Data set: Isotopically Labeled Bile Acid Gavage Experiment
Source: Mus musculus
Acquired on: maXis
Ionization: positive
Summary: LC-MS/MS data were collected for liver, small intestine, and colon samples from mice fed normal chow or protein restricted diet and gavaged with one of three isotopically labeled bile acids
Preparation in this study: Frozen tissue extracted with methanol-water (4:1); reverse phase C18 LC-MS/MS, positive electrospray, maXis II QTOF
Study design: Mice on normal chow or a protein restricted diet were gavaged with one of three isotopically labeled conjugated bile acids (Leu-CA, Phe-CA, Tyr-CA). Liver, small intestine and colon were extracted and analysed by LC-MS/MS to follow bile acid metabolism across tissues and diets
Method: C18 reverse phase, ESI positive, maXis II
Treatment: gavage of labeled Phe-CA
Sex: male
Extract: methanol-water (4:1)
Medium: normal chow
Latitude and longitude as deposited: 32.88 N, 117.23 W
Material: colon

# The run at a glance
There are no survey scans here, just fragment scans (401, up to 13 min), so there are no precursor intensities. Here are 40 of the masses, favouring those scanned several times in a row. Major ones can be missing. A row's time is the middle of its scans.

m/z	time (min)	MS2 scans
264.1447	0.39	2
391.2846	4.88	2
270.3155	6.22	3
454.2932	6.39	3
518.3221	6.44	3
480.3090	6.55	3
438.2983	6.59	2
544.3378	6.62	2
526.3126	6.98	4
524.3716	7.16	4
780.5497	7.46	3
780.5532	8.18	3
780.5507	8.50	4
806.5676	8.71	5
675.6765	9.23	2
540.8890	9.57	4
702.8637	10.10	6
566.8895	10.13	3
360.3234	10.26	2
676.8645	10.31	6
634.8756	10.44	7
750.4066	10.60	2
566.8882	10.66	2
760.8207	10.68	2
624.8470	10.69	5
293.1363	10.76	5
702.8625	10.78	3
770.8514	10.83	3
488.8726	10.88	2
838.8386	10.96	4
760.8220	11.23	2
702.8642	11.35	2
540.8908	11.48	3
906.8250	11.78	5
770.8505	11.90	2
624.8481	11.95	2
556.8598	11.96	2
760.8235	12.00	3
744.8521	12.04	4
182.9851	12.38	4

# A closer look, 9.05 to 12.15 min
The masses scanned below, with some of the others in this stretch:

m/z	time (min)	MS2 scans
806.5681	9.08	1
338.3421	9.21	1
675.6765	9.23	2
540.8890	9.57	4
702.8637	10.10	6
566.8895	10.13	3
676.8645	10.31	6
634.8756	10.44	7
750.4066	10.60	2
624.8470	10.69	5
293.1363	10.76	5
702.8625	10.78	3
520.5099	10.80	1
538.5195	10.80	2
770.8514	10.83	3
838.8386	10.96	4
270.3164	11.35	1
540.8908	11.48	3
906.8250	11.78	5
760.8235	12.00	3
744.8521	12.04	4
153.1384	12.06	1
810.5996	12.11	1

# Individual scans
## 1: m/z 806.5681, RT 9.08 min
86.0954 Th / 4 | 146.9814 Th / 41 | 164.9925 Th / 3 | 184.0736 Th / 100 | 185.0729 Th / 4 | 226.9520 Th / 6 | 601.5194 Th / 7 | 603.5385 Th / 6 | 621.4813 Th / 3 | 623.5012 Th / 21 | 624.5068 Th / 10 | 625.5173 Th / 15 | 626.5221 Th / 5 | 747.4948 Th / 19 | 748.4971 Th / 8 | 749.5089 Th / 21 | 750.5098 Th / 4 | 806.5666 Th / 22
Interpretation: Likely formula C46H80NO8P ([M+H]+, ion C46H81NO8P+). Confidence 0.93.
Peaks: 184.0736 C5H15NO4P+ | 601.5194 C39H69O4+ | 747.4948 C43H72O8P+ (loss of C3H9N) | 806.5666 C46H81NO8P+ (precursor)

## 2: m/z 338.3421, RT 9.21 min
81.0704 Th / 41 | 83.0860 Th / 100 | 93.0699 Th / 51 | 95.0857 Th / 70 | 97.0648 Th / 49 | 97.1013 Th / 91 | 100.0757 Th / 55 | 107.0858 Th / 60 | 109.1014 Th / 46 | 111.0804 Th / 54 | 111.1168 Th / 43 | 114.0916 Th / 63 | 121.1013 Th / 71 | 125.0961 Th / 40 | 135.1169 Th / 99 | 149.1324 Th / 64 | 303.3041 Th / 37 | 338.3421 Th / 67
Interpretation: Ion formula C22H44NO+; adduct and structure open. Confidence 1.00.
Peaks: 81.0704 C6H9+ | 83.0860 C6H11+ | 93.0699 C7H9+ | 95.0857 C7H11+ | 97.0648 C6H9O+ | 97.1013 C7H13+ | 100.0757 C5H10NO+ | 107.0858 C8H11+ | 109.1014 C8H13+ | 111.0804 C7H11O+ | 111.1168 C8H15+ | 114.0916 C6H12NO+ | 121.1013 C9H13+ | 125.0961 C8H13O+ | 135.1169 C10H15+ | 149.1324 C11H17+ | 303.3041 C22H39+ (loss of H2O + NH3) | 338.3421 C22H44NO+ (precursor)

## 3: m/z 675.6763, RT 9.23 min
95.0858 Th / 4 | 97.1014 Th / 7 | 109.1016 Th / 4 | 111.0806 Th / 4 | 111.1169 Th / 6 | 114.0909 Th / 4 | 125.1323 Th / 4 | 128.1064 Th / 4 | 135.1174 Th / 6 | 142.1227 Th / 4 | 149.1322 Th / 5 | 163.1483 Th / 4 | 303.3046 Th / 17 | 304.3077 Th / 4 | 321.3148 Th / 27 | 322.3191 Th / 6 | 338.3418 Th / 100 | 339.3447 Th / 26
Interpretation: Ion formula C44H87N2O2+; adduct and structure open. Confidence 0.99.
Peaks: 97.1014 C7H13+ | 111.1169 C8H15+ | 114.0909 C6H12NO+ | 135.1174 C10H15+ | 142.1227 C8H16NO+ | 149.1322 C11H17+ | 163.1483 C12H19+ | 303.3046 C22H39+ | 321.3148 C22H41O+ | 338.3418 C22H44NO+

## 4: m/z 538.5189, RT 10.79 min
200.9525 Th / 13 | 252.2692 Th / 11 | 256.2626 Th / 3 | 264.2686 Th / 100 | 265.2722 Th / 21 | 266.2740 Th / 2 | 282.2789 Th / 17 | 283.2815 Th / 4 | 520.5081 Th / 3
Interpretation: Lipid: Cer 18:1;O2/16:0 (C34H67NO3, [M+H]+).
Peaks: 252.2692 C17H34N+ | 264.2686 C18H34N+ | 282.2789 C18H36NO+

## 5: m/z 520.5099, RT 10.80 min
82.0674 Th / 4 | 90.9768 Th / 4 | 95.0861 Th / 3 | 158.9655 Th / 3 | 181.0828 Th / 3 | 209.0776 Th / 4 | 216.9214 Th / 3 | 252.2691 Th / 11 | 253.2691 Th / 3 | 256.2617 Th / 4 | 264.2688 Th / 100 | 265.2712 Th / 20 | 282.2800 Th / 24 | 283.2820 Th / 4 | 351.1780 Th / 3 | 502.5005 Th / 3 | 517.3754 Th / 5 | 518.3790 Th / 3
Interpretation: Elutes with scan 4, and together they fit one molecule, C34H67NO3, as [M+H]+ there and [M+H-H2O]+ here. Cer 18:1;O2/16:0, C34H67NO3, [M+H-H2O]+; ceramide by its class-specific fragments.
Peaks: 252.2691 C17H34N+ | 264.2688 C18H34N+ | 282.2800 C18H36NO+

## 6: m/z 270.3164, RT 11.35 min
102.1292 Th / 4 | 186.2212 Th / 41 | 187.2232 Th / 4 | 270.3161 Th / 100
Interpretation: Ion formula C18H40N+; adduct and structure open. Confidence 1.00.
Peaks: 186.2212 C12H28N+ (loss of C6H12) | 270.3161 C18H40N+ (precursor)

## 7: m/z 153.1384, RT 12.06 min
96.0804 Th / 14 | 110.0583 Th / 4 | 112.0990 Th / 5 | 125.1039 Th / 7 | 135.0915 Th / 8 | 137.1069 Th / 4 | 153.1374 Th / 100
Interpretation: Ion formula C9H17N2+; adduct and structure open. Confidence 1.00.
Peaks: 96.0804 C6H10N+ (loss of C3H7N) | 137.1069 C8H13N2+ (loss of CH4) | 153.1374 C9H17N2+ (precursor)

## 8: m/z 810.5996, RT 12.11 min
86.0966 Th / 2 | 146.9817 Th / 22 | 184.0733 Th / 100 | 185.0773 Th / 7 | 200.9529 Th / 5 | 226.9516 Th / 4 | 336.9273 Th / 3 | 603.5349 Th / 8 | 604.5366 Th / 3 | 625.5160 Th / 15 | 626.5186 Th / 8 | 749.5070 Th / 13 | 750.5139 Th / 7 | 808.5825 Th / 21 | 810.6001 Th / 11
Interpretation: Likely formula C46H84NO8P ([M+H]+, ion C46H85NO8P+). Confidence 0.94.
Peaks: 184.0733 C5H15NO4P+ | 603.5349 C39H71O4+ | 625.5160 C34H74O7P+ (loss of C12H11NO) | 810.6001 C46H85NO8P+ (precursor)

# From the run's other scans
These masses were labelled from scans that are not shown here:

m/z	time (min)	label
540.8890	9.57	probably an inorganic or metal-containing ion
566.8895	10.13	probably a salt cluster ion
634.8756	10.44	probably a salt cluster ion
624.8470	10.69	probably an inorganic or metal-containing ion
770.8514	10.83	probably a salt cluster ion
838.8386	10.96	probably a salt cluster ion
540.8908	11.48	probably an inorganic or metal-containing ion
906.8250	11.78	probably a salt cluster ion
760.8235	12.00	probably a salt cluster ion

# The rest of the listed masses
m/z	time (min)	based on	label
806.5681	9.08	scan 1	probably C46H80NO8P [M+H]+
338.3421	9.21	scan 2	C22H44NO+
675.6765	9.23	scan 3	C44H87N2O2+
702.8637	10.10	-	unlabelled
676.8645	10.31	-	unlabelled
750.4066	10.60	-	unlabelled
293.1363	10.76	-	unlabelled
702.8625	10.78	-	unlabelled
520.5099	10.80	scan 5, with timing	probably [M+H-H2O]+ of the molecule that gives 538.5195 (Cer 18:1;O2/16:0)
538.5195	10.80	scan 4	Cer 18:1;O2/16:0, C34H67NO3 [M+H]+
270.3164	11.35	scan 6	C18H40N+
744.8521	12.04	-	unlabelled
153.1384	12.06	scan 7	C9H17N2+
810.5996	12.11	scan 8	probably C46H84NO8P [M+H]+

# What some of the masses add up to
- At 10.80 min, 2 masses probably come from one molecule, Cer 18:1;O2/16:0 (C34H67NO3): 538.5195 [M+H]+ and 520.5099 [M+H-H2O]+.